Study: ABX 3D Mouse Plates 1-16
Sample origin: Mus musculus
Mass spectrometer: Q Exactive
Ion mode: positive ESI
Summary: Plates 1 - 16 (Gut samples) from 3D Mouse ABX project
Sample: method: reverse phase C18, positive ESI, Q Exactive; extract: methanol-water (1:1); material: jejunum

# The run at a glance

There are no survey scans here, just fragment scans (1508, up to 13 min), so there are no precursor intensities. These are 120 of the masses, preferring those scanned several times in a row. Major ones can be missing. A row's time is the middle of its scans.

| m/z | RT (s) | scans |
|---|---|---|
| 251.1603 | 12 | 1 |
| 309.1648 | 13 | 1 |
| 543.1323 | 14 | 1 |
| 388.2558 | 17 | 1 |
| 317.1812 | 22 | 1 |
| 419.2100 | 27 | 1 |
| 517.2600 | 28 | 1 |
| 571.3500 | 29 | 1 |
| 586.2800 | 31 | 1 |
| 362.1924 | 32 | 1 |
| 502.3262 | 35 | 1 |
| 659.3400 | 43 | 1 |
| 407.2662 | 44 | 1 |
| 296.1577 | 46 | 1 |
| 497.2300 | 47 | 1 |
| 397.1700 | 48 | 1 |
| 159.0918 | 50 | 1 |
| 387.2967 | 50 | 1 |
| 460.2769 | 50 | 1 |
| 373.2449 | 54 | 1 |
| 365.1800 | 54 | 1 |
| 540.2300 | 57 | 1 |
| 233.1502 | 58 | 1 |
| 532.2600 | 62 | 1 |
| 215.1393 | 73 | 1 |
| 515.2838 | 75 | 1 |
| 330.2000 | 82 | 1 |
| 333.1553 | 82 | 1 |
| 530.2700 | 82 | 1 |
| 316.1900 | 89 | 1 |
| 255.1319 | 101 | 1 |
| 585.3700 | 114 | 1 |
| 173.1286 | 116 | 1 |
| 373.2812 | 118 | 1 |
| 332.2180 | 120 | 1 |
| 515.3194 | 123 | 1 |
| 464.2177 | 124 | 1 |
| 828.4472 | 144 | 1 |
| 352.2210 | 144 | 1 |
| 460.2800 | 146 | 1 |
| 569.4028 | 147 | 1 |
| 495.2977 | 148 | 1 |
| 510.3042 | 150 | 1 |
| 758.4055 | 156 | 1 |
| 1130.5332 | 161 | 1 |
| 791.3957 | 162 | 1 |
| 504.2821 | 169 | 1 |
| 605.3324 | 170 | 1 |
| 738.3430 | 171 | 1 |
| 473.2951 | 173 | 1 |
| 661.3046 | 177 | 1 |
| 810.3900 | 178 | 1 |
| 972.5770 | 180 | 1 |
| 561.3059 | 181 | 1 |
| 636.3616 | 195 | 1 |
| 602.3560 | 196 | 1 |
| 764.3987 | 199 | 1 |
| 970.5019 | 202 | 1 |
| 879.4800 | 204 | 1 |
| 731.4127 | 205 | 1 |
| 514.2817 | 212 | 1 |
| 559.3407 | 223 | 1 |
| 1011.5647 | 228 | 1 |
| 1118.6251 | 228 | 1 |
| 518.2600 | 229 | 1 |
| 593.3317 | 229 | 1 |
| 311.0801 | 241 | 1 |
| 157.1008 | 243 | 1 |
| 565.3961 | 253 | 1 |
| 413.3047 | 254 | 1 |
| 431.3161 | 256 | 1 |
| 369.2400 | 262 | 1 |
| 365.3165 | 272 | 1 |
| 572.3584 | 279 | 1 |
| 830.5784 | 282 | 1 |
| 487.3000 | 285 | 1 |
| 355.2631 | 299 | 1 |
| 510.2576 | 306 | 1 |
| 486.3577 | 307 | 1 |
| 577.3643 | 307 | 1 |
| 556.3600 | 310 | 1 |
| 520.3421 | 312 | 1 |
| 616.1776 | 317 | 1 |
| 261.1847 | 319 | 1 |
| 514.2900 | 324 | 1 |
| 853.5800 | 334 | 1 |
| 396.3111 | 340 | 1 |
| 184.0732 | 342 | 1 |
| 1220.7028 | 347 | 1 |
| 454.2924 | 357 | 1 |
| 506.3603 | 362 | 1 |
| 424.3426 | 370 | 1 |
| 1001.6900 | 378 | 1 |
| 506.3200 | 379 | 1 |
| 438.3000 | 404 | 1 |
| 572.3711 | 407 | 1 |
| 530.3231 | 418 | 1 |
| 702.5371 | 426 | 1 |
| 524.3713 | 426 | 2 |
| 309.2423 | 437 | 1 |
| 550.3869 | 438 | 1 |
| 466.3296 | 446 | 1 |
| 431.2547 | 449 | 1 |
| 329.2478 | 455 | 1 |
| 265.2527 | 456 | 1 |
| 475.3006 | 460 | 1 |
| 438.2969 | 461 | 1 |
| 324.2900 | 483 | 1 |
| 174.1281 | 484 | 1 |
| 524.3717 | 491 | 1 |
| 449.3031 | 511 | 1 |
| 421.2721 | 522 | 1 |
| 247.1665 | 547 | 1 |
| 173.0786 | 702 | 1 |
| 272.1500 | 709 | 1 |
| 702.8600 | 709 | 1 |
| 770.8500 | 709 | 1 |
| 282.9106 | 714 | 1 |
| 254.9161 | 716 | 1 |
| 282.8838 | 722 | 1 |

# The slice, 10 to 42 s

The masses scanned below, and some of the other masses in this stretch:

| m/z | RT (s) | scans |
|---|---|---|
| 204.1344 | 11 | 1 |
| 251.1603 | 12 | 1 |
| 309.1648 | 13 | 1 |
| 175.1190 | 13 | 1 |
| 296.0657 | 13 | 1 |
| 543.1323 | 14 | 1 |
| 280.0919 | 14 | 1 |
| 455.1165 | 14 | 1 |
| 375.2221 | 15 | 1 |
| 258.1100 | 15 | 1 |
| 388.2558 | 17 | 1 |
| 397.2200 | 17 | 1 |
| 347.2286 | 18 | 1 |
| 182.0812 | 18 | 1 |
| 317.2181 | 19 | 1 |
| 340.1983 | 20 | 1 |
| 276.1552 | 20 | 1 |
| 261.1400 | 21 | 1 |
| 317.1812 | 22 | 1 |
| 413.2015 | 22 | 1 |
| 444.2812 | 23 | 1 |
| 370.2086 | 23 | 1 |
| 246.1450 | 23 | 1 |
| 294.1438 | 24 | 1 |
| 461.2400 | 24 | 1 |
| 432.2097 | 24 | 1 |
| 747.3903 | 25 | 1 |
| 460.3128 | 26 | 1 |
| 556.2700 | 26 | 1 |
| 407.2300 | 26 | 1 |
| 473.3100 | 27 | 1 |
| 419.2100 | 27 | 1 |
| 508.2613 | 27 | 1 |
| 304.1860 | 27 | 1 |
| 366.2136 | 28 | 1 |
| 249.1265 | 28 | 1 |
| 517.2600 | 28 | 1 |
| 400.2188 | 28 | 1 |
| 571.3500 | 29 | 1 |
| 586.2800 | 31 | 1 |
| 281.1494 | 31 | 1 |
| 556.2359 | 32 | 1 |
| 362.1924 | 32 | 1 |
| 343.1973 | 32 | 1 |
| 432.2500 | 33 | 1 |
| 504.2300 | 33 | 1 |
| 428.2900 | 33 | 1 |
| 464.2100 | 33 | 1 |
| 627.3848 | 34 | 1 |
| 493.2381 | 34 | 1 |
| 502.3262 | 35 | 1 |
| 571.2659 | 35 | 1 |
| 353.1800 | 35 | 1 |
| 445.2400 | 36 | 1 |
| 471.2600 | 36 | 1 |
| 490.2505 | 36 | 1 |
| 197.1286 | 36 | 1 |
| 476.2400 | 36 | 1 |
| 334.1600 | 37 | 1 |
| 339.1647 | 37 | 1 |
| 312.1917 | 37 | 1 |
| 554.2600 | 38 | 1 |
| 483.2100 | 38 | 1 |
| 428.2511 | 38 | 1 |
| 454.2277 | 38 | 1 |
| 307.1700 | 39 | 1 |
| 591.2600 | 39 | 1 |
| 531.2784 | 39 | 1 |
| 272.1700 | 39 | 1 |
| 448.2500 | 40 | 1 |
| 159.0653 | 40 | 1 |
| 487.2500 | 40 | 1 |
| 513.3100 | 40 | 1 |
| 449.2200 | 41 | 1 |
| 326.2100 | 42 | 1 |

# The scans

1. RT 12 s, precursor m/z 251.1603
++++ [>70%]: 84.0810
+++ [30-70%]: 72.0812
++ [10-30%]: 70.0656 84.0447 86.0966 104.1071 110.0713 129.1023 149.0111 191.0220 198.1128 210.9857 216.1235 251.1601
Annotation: Ion C10H23N2O5+, likely [M+H]+ of C10H22N2O5; structure open.
Peak assignments: m/z 251.1601 C10H23N2O5+ precursor | m/z 216.1235 C10H18NO4+ | m/z 198.1128 C10H16NO3+ | m/z 104.1071 C5H14NO+ | m/z 86.0966 C5H12N+ | m/z 84.0810 C5H10N+ | m/z 84.0447 C4H6NO+ | m/z 72.0812 C4H10N+ | m/z 70.0656 C4H8N+

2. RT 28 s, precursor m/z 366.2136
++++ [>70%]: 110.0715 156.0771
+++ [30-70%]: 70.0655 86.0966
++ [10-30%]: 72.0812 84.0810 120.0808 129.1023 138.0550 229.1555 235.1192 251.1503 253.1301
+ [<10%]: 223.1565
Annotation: Ion C17H28N5O4+, likely [M+H]+ of C17H27N5O4; structure open.
Possible structures for C17H27N5O4 [M+H]+ (probability): CC(C)CC(N)C(=O)N1CCCC1C(=O)NC(Cc1cnc[nH]1)C(=O)O: 49% | CCC(C)C(N)C(=O)N1CCCC1C(=O)NC(Cc1cnc[nH]1)C(=O)O: 6% | none of these: 45%
Peak assignments: m/z 253.1301 C11H17N4O3+ | m/z 251.1503 C12H19N4O2+ | m/z 235.1192 C11H15N4O2+ | m/z 229.1555 C11H21N2O3+ | m/z 223.1565 C11H19N4O+ | m/z 156.0771 C6H10N3O2+ | m/z 138.0550 C7H8NO2+ | m/z 120.0808 C8H10N+ | m/z 110.0715 C5H8N3+ | m/z 86.0966 C5H12N+ | m/z 84.0810 C5H10N+ | m/z 72.0812 C4H10N+ | m/z 70.0655 C4H8N+

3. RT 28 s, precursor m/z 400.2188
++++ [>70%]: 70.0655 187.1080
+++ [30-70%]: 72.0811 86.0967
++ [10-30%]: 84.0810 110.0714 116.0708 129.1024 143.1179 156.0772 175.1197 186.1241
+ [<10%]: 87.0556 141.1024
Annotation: Ion C17H30N5O6+, likely [M+H]+ of C17H29N5O6; structure open.
Possible structures for C17H29N5O6 [M+H]+ (probability): CC(NC(=O)C1CCCN1C(=O)C(NC(=O)C(N)CC(N)=O)C(C)C)C(=O)O (in silico): 18% | none of these: 82%
Peak assignments: m/z 187.1080 C8H15N2O3+ | m/z 186.1241 C8H16N3O2+ | m/z 175.1197 C6H15N4O2+ | m/z 156.0772 C6H10N3O2+ | m/z 143.1179 C7H15N2O+ | m/z 141.1024 C7H13N2O+ | m/z 116.0708 C5H10NO2+ | m/z 110.0714 C5H8N3+ | m/z 87.0556 C3H7N2O+ | m/z 86.0967 C5H12N+ | m/z 84.0810 C5H10N+ | m/z 72.0811 C4H10N+ | m/z 70.0655 C4H8N+

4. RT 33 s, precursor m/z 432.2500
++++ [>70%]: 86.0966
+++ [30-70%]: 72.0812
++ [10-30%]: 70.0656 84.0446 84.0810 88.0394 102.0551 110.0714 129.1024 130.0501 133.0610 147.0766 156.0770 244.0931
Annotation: Fragments with one fitting formula: 156.0770 C6H10N3O2+, 147.0766 C5H11N2O3+, 130.0501 C5H8NO3+, 110.0714 C5H8N3+, 102.0551 C4H8NO2+, 88.0394 C3H6NO2+, 86.0966 C5H12N+, 84.0810 C5H10N+, 84.0446 C4H6NO+, 72.0812 C4H10N+, 70.0656 C4H8N+. Formula candidates: C23H34N3O5+, score 0.30.

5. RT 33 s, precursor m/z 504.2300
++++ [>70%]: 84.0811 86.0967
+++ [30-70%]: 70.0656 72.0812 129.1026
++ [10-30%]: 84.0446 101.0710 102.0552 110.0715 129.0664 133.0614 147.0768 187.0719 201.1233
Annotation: Tentative composition C20H34N5O10+.
Peak assignments: m/z 201.1233 C9H17N2O3+ | m/z 187.0719 C7H11N2O4+ | m/z 147.0768 C5H11N2O3+ | m/z 133.0614 C4H9N2O3+ | m/z 129.0664 C5H9N2O2+ | m/z 110.0715 C5H8N3+ | m/z 102.0552 C4H8NO2+ | m/z 101.0710 C4H9N2O+ | m/z 86.0967 C5H12N+ | m/z 84.0811 C5H10N+ | m/z 84.0446 C4H6NO+ | m/z 72.0812 C4H10N+ | m/z 70.0656 C4H8N+

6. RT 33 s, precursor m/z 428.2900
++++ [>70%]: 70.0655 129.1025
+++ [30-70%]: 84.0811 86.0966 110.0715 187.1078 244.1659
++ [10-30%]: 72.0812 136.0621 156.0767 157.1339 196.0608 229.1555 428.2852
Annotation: Fragments with one fitting formula: 157.1339 C8H17N2O+, 156.0767 C6H10N3O2+, 136.0621 C5H6N5+, 110.0715 C5H8N3+, 86.0966 C5H12N+, 84.0811 C5H10N+, 72.0812 C4H10N+, 70.0655 C4H8N+. Formula candidates: C25H38N3O3+, score 0.21.

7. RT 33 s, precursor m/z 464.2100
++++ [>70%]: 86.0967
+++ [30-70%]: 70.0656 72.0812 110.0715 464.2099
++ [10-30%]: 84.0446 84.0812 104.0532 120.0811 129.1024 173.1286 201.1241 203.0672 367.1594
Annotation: Tentative composition C19H31N5NaO7+. This scan alone may not settle the call.
Peak assignments: m/z 464.2099 C19H31N5NaO7+ precursor | m/z 367.1594 C14H24N4NaO6+ | m/z 201.1241 C9H17N2O3+ | m/z 173.1286 C8H17N2O2+ | m/z 120.0811 C8H10N+ | m/z 110.0715 C5H8N3+ | m/z 86.0967 C5H12N+ | m/z 84.0812 C5H10N+ | m/z 84.0446 C4H6NO+ | m/z 72.0812 C4H10N+ | m/z 70.0656 C4H8N+

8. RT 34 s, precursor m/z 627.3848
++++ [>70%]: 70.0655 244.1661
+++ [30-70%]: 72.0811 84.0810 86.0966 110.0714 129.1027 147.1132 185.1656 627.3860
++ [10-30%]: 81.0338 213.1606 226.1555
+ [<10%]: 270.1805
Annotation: Ion C28H51N8O8+, likely [M+H]+ of C28H50N8O8; structure open.
Peak assignments: m/z 627.3860 C28H51N8O8+ precursor | m/z 244.1661 C11H22N3O3+ | m/z 226.1555 C11H20N3O2+ | m/z 213.1606 C11H21N2O2+ | m/z 185.1656 C10H21N2O+ | m/z 147.1132 C6H15N2O2+ | m/z 110.0714 C5H8N3+ | m/z 86.0966 C5H12N+ | m/z 84.0810 C5H10N+ | m/z 81.0338 C5H5O+ | m/z 72.0811 C4H10N+ | m/z 70.0655 C4H8N+

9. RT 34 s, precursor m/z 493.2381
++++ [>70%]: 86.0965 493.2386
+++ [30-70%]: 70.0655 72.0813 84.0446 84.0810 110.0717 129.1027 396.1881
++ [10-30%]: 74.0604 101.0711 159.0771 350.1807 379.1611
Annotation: Ion C20H34N6NaO7+, likely [M+Na]+ of C20H34N6O7; structure open. This scan alone may not settle the call.
Peak assignments: m/z 493.2386 C20H34N6NaO7+ precursor | m/z 396.1881 C17H26N5O6+ | m/z 379.1611 C17H23N4O6+ | m/z 350.1807 C14H25N5NaO4+ | m/z 159.0771 C6H11N2O3+ | m/z 110.0717 C5H8N3+ | m/z 101.0711 C4H9N2O+ | m/z 86.0965 C5H12N+ | m/z 84.0810 C5H10N+ | m/z 84.0446 C4H6NO+ | m/z 74.0604 C3H8NO+ | m/z 72.0813 C4H10N+ | m/z 70.0655 C4H8N+

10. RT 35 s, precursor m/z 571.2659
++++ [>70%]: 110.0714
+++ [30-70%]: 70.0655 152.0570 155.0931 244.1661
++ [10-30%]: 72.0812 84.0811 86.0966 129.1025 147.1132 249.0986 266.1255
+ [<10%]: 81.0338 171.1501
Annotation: [M+H]+ of C23H38N8O7S; probably CSCCC(NC(=O)C(NC(=O)CNC(=O)C(CCC(N)=O)NC(=O)C(N)Cc1cnc[nH]1)C(C)C)C(=O)O or a near isomer.
Peak assignments: m/z 266.1255 C11H16N5O3+ | m/z 249.0986 C11H13N4O3+ | m/z 244.1661 C11H22N3O3+ | m/z 171.1501 C9H19N2O+ | m/z 155.0931 C6H11N4O+ | m/z 152.0570 C5H6N5O+ | m/z 147.1132 C6H15N2O2+ | m/z 110.0714 C5H8N3+ | m/z 86.0966 C5H12N+ | m/z 84.0811 C5H10N+ | m/z 81.0338 C5H5O+ | m/z 72.0812 C4H10N+ | m/z 70.0655 C4H8N+

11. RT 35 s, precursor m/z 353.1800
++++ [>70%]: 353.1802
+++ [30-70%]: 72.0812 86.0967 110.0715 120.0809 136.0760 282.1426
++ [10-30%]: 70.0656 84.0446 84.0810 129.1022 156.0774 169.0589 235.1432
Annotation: Ion C14H26N4NaO5+, likely [M+Na]+ of C14H26N4O5; structure open.
Peak assignments: m/z 353.1802 C14H26N4NaO5+ precursor | m/z 282.1426 C11H21N3NaO4+ | m/z 169.0589 C5H10N2NaO3+ | m/z 156.0774 C6H10N3O2+ | m/z 136.0760 C8H10NO+ | m/z 120.0809 C8H10N+ | m/z 110.0715 C5H8N3+ | m/z 86.0967 C5H12N+ | m/z 84.0810 C5H10N+ | m/z 84.0446 C4H6NO+ | m/z 72.0812 C4H10N+ | m/z 70.0656 C4H8N+

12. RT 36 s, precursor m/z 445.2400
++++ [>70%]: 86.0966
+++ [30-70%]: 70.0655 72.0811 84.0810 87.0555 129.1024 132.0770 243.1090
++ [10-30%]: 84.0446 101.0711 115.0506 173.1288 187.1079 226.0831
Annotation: Ion C18H33N6O7+, likely [M+H]+ of C18H32N6O7; structure open. This scan alone may not settle the call.
Possible structures for C18H32N6O7 [M+H]+ (probability): CC(N)C(=O)NC(CC(N)=O)C(=O)NC(C(=O)NC(C)C(=O)NC(C)C(=O)O)C(C)C (in silico): 12% | none of these: 88%
Peak assignments: m/z 243.1090 C9H15N4O4+ | m/z 226.0831 C9H12N3O4+ | m/z 187.1079 C8H15N2O3+ | m/z 173.1288 C8H17N2O2+ | m/z 132.0770 C4H10N3O2+ | m/z 115.0506 C4H7N2O2+ | m/z 101.0711 C4H9N2O+ | m/z 87.0555 C3H7N2O+ | m/z 86.0966 C5H12N+ | m/z 84.0810 C5H10N+ | m/z 84.0446 C4H6NO+ | m/z 72.0811 C4H10N+ | m/z 70.0655 C4H8N+

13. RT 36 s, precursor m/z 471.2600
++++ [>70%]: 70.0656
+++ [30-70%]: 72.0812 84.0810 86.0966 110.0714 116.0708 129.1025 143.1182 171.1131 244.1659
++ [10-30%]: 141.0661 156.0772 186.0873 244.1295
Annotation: Fragments with one fitting formula: 171.1131 C8H15N2O2+, 143.1182 C7H15N2O+, 141.0661 C6H9N2O2+, 116.0708 C5H10NO2+, 110.0714 C5H8N3+, 86.0966 C5H12N+, 84.0810 C5H10N+, 72.0812 C4H10N+, 70.0656 C4H8N+. Formula candidates: C25H35N4O5+, score 0.19.

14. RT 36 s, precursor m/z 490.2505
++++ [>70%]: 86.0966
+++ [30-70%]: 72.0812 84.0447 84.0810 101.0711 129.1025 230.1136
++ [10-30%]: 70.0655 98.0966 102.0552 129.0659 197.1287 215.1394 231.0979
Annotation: Ion C20H36N5O9+, likely [M+H]+ of C20H35N5O9; structure open. This scan alone may not settle the call.
Peak assignments: m/z 231.0979 C9H15N2O5+ | m/z 230.1136 C9H16N3O4+ | m/z 215.1394 C10H19N2O3+ | m/z 197.1287 C10H17N2O2+ | m/z 129.0659 C5H9N2O2+ | m/z 102.0552 C4H8NO2+ | m/z 101.0711 C4H9N2O+ | m/z 98.0966 C6H12N+ | m/z 86.0966 C5H12N+ | m/z 84.0810 C5H10N+ | m/z 84.0447 C4H6NO+ | m/z 72.0812 C4H10N+ | m/z 70.0655 C4H8N+

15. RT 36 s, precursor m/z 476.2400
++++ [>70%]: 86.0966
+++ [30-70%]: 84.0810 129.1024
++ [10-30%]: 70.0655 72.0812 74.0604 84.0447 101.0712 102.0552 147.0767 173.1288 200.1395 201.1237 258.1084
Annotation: Fragments with one fitting formula: 173.1288 C8H17N2O2+, 147.0767 C5H11N2O3+, 102.0552 C4H8NO2+, 101.0712 C4H9N2O+, 86.0966 C5H12N+, 84.0810 C5H10N+, 84.0447 C4H6NO+, 74.0604 C3H8NO+, 72.0812 C4H10N+, 70.0655 C4H8N+. Formula candidates: C24H34N3O7+, score 0.12.

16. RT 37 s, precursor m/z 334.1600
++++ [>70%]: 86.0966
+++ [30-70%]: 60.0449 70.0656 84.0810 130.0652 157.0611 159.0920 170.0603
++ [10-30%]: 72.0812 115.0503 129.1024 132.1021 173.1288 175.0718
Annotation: Ion C13H24N3O7+, likely [M+H]+ of C13H23N3O7; structure open.
Peak assignments: m/z 175.0718 C6H11N2O4+ | m/z 173.1288 C8H17N2O2+ | m/z 170.0603 C11H8NO+ | m/z 159.0920 C10H11N2+ | m/z 157.0611 C6H9N2O3+ | m/z 132.1021 C6H14NO2+ | m/z 130.0652 C9H8N+ | m/z 115.0503 C4H7N2O2+ | m/z 86.0966 C5H12N+ | m/z 84.0810 C5H10N+ | m/z 72.0812 C4H10N+ | m/z 70.0656 C4H8N+ | m/z 60.0449 C2H6NO+

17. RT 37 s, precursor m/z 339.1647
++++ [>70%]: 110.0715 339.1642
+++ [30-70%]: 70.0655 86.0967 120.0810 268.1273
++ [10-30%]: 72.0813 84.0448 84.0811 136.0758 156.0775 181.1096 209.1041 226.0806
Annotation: Tentative composition C13H24N4NaO5+.
Peak assignments: m/z 339.1642 C13H24N4NaO5+ precursor | m/z 268.1273 C10H19N3NaO4+ | m/z 226.0806 C7H13N3NaO4+ | m/z 209.1041 C9H13N4O2+ | m/z 156.0775 C6H10N3O2+ | m/z 136.0758 C8H10NO+ | m/z 120.0810 C8H10N+ | m/z 110.0715 C5H8N3+ | m/z 86.0967 C5H12N+ | m/z 84.0811 C5H10N+ | m/z 84.0448 C4H6NO+ | m/z 72.0813 C4H10N+ | m/z 70.0655 C4H8N+

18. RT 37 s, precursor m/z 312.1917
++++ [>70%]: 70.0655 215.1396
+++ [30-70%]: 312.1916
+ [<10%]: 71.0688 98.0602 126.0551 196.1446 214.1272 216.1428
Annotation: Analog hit: prolylprolyllysine | NCCCCC(NC(=O)C1CCCN1C(=O)C1CCCN1)C(=O)O | [M+H]+ | delta -29.0265 | -CH3N. (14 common, 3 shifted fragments) Ion C15H26N3O4+, neutral C15H25N3O4. The link is tentative.
Peak assignments: m/z 312.1916 C15H26N3O4+ precursor | m/z 215.1396 C10H19N2O3+ | m/z 126.0551 C6H8NO2+ | m/z 98.0602 C5H8NO+ | m/z 70.0655 C4H8N+

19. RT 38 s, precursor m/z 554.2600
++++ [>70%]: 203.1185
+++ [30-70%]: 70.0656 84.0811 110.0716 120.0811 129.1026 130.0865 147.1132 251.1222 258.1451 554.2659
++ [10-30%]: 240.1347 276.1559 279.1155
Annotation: Fragments with one fitting formula: 147.1132 C6H15N2O2+, 130.0865 C6H12NO2+, 120.0811 C8H10N+, 110.0716 C5H8N3+, 84.0811 C5H10N+, 70.0656 C4H8N+.

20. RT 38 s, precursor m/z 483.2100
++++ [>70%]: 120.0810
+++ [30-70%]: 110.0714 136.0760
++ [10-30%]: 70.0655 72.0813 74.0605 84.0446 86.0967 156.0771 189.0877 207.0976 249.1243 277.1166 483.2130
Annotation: Ion C21H31N4O9+, likely [M+H]+ of C21H30N4O9; structure open.
Possible structures for C21H30N4O9 [M+H]+ (probability): CC(O)C(NC(=O)C(CCC(=O)O)NC(=O)C(N)Cc1ccccc1)C(=O)NC(CO)C(=O)O (in silico): 9% | CC(O)C(NC(=O)C(N)Cc1ccccc1)C(=O)NC(CCC(=O)O)C(=O)NC(CO)C(=O)O (in silico): 5% | none of these: 86%
Peak assignments: m/z 483.2130 C21H31N4O9+ precursor | m/z 249.1243 C13H17N2O3+ | m/z 207.0976 C7H15N2O5+ | m/z 189.0877 C7H13N2O4+ | m/z 156.0771 C6H10N3O2+ | m/z 136.0760 C8H10NO+ | m/z 120.0810 C8H10N+ | m/z 110.0714 C5H8N3+ | m/z 86.0967 C5H12N+ | m/z 84.0446 C4H6NO+ | m/z 74.0605 C3H8NO+ | m/z 72.0813 C4H10N+ | m/z 70.0655 C4H8N+

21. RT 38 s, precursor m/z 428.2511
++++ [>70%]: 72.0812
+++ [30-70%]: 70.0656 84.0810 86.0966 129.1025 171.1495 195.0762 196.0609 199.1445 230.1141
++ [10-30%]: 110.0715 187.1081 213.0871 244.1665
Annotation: Ion C19H34N5O6+, likely [M+H]+ of C19H33N5O6; structure open.
Possible structures for C19H33N5O6 [M+H]+ (probability): CC(C)C(N)C(=O)NC(C(=O)NC(CC(N)=O)C(=O)N1CCCC1C(=O)O)C(C)C (in silico): 20% | none of these: 80%
Peak assignments: m/z 244.1665 C11H22N3O3+ | m/z 230.1141 C9H16N3O4+ | m/z 213.0871 C9H13N2O4+ | m/z 199.1445 C10H19N2O2+ | m/z 196.0609 C9H10NO4+ | m/z 195.0762 C9H11N2O3+ | m/z 187.1081 C8H15N2O3+ | m/z 171.1495 C9H19N2O+ | m/z 110.0715 C5H8N3+ | m/z 86.0966 C5H12N+ | m/z 84.0810 C5H10N+ | m/z 72.0812 C4H10N+ | m/z 70.0656 C4H8N+

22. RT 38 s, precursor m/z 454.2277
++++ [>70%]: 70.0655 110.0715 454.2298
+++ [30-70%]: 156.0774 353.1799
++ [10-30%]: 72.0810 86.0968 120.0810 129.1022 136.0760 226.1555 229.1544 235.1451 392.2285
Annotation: Tentative composition C18H33N5NaO7+.
Possible structures for C18H33N5O7 [M+Na]+ (probability): CC(C)CC(NC(=O)C(N)CCC(N)=O)C(=O)NC(C)C(=O)NC(C(=O)O)C(C)O (in silico): 9% | CCC(C)C(NC(=O)C(N)CCC(N)=O)C(=O)NC(C)C(=O)NC(C(=O)O)C(C)O (in silico): 4% | none of these: 87%
Peak assignments: m/z 454.2298 C18H33N5NaO7+ precursor | m/z 392.2285 C17H31N5NaO4+ | m/z 353.1799 C14H26N4NaO5+ | m/z 229.1544 C11H21N2O3+ | m/z 226.1555 C11H20N3O2+ | m/z 156.0774 C6H10N3O2+ | m/z 136.0760 C8H10NO+ | m/z 120.0810 C8H10N+ | m/z 110.0715 C5H8N3+ | m/z 86.0968 C5H12N+ | m/z 72.0810 C4H10N+ | m/z 70.0655 C4H8N+

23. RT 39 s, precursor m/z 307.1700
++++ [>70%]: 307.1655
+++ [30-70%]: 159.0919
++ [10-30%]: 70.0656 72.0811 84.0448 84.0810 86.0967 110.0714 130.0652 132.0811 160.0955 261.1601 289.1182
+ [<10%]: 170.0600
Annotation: Fragments with one fitting formula: 159.0919 C10H11N2+, 132.0811 C9H10N+, 130.0652 C9H8N+, 110.0714 C5H8N3+, 86.0967 C5H12N+, 84.0810 C5H10N+, 84.0448 C4H6NO+, 72.0811 C4H10N+, 70.0656 C4H8N+.

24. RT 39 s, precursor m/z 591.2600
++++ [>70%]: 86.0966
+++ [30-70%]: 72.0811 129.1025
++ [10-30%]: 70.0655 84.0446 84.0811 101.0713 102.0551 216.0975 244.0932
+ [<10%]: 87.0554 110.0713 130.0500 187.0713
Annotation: Fragments with one fitting formula: 130.0500 C5H8NO3+, 110.0713 C5H8N3+, 102.0551 C4H8NO2+, 101.0713 C4H9N2O+, 87.0554 C3H7N2O+, 86.0966 C5H12N+, 84.0811 C5H10N+, 84.0446 C4H6NO+, 72.0811 C4H10N+, 70.0655 C4H8N+.

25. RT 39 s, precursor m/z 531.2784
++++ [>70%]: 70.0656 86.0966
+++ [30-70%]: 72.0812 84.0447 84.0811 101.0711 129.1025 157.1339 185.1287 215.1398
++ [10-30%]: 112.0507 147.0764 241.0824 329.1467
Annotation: Ion C22H39N6O9+, likely [M+H]+ of C22H38N6O9; structure open. This scan alone may not settle the call.
Peak assignments: m/z 329.1467 C13H21N4O6+ | m/z 241.0824 C10H13N2O5+ | m/z 215.1398 C10H19N2O3+ | m/z 185.1287 C9H17N2O2+ | m/z 157.1339 C8H17N2O+ | m/z 147.0764 C5H11N2O3+ | m/z 112.0507 C4H6N3O+ | m/z 101.0711 C4H9N2O+ | m/z 86.0966 C5H12N+ | m/z 84.0811 C5H10N+ | m/z 84.0447 C4H6NO+ | m/z 72.0812 C4H10N+ | m/z 70.0656 C4H8N+

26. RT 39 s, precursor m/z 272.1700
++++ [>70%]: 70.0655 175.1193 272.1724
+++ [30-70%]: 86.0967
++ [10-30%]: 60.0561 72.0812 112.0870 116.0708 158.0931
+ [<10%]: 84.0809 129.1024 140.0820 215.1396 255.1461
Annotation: Fragments with one fitting formula: 140.0820 C6H10N3O+, 116.0708 C5H10NO2+, 112.0870 C5H10N3+, 86.0967 C5H12N+, 84.0809 C5H10N+, 72.0812 C4H10N+, 70.0655 C4H8N+.

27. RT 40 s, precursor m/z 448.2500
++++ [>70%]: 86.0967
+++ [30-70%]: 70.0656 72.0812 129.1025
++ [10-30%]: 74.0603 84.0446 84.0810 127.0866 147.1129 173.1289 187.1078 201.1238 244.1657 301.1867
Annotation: Fragments with one fitting formula: 173.1289 C8H17N2O2+, 147.1129 C6H15N2O2+, 127.0866 C6H11N2O+, 86.0967 C5H12N+, 84.0810 C5H10N+, 84.0446 C4H6NO+, 74.0603 C3H8NO+, 72.0812 C4H10N+, 70.0656 C4H8N+.

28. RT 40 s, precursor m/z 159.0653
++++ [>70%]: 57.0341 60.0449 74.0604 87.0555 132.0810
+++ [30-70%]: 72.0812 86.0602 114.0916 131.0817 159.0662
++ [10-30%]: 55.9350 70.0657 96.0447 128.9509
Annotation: Fragments with one fitting formula: 96.0447 C5H6NO+, 87.0555 C3H7N2O+, 86.0602 C4H8NO+, 57.0341 C3H5O+.

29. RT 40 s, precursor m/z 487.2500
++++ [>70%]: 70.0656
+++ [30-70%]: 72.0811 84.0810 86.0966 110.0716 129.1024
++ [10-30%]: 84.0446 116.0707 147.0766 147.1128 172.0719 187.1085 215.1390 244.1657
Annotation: Fragments with one fitting formula: 172.0719 C6H10N3O3+, 147.1128 C6H15N2O2+, 147.0766 C5H11N2O3+, 116.0707 C5H10NO2+, 110.0716 C5H8N3+, 86.0966 C5H12N+, 84.0810 C5H10N+, 84.0446 C4H6NO+, 72.0811 C4H10N+, 70.0656 C4H8N+.

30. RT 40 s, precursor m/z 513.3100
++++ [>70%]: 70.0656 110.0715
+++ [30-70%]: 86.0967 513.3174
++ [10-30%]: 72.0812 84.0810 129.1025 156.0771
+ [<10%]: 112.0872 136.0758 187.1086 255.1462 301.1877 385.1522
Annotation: Fragments with one fitting formula: 156.0771 C6H10N3O2+, 136.0758 C8H10NO+, 112.0872 C5H10N3+, 110.0715 C5H8N3+, 86.0967 C5H12N+, 84.0810 C5H10N+, 72.0812 C4H10N+, 70.0656 C4H8N+. Formula candidates: C25H45N4O5S+, score 0.17.

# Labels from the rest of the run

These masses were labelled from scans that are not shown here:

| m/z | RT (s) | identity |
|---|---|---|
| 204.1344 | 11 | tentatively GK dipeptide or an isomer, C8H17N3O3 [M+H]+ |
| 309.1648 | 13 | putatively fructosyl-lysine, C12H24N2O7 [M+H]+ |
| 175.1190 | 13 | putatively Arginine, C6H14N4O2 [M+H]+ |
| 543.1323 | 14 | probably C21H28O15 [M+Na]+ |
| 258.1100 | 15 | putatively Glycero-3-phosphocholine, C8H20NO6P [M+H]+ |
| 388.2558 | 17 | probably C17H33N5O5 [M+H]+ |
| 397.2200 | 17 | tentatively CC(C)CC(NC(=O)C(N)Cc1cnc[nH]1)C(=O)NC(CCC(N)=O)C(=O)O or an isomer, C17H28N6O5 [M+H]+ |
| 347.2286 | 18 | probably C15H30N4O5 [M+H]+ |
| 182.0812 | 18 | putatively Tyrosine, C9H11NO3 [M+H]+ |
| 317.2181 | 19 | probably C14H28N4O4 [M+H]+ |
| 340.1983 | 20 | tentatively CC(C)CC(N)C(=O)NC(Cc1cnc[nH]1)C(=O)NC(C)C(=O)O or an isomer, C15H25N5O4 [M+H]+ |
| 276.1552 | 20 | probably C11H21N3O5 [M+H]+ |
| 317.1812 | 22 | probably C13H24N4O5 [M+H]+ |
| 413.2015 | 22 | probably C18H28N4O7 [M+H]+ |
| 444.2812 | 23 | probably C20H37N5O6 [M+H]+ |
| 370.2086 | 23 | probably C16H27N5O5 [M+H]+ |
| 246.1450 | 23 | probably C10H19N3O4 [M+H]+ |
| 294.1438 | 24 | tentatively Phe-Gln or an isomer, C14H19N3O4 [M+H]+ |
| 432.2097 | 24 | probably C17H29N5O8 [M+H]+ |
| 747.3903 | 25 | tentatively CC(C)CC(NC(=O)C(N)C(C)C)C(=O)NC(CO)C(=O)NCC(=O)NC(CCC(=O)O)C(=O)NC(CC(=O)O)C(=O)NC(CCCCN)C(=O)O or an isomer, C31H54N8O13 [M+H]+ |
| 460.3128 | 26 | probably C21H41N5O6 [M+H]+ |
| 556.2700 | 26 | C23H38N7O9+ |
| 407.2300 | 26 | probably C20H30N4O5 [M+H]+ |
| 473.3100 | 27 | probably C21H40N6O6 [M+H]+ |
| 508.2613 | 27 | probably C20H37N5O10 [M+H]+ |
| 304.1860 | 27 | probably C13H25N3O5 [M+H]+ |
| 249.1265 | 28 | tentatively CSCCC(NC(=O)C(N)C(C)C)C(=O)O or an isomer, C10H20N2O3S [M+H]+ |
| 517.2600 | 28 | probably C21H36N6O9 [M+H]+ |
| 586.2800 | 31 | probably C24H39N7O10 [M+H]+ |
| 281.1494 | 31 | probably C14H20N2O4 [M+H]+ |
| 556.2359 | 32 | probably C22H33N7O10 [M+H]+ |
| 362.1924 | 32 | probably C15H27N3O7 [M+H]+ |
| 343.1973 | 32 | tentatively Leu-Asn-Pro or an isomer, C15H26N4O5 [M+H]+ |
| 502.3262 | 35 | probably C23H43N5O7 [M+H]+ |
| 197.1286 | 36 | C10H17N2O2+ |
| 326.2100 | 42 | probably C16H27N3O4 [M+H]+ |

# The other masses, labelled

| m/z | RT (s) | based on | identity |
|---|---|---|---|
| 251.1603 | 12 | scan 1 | probably C10H22N2O5 [M+H]+ |
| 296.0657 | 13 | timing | probably [M+K]+ of the molecule that gives 258.1100 (putatively Glycero-3-phosphocholine) |
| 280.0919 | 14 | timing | probably [M+Na]+ of the molecule that gives 258.1100 (putatively Glycero-3-phosphocholine) |
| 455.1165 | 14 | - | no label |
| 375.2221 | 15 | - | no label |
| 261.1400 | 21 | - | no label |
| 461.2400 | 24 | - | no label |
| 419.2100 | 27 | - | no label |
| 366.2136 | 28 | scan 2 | probably C17H27N5O4 [M+H]+ |
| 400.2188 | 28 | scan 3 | probably C17H29N5O6 [M+H]+ |
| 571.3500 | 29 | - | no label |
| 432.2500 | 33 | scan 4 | no label |
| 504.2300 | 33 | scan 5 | tentatively C20H34N5O10+ |
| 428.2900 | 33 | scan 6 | no label |
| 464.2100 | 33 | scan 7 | tentatively C19H31N5NaO7+ |
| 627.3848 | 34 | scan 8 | probably C28H50N8O8 [M+H]+ |
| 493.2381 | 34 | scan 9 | probably C20H34N6O7 [M+Na]+ |
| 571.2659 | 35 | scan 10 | likely CSCCC(NC(=O)C(NC(=O)CNC(=O)C(CCC(N)=O)NC(=O)C(N)Cc1cnc[nH]1)C(C)C)C(=O)O or an isomer, C23H38N8O7S [M+H]+ |
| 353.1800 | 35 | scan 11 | probably C14H26N4O5 [M+Na]+ |
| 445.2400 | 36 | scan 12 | probably C18H32N6O7 [M+H]+ |
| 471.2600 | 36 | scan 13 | no label |
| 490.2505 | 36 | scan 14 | probably C20H35N5O9 [M+H]+ |
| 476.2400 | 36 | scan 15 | no label |
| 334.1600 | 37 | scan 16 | probably C13H23N3O7 [M+H]+ |
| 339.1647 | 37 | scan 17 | tentatively C13H24N4NaO5+ |
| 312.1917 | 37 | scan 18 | probably C15H25N3O4 [M+H]+ |
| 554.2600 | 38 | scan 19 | no label |
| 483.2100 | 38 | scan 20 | probably C21H30N4O9 [M+H]+ |
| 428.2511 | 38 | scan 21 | probably C19H33N5O6 [M+H]+ |
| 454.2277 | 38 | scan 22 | tentatively C18H33N5NaO7+ |
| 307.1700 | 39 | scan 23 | no label |
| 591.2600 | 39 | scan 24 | no label |
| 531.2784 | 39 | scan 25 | probably C22H38N6O9 [M+H]+ |
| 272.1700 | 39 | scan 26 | no label |
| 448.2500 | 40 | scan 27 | no label |
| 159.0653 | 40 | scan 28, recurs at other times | no label (perhaps background, or a peak's tail) |
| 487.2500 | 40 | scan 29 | no label |
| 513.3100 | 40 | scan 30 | no label |
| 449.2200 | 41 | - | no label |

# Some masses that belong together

- At 15 s, 3 masses probably come from one molecule, putatively Glycero-3-phosphocholine (C8H20NO6P): 258.1100 [M+H]+, 280.0919 [M+Na]+ and 296.0657 [M+K]+.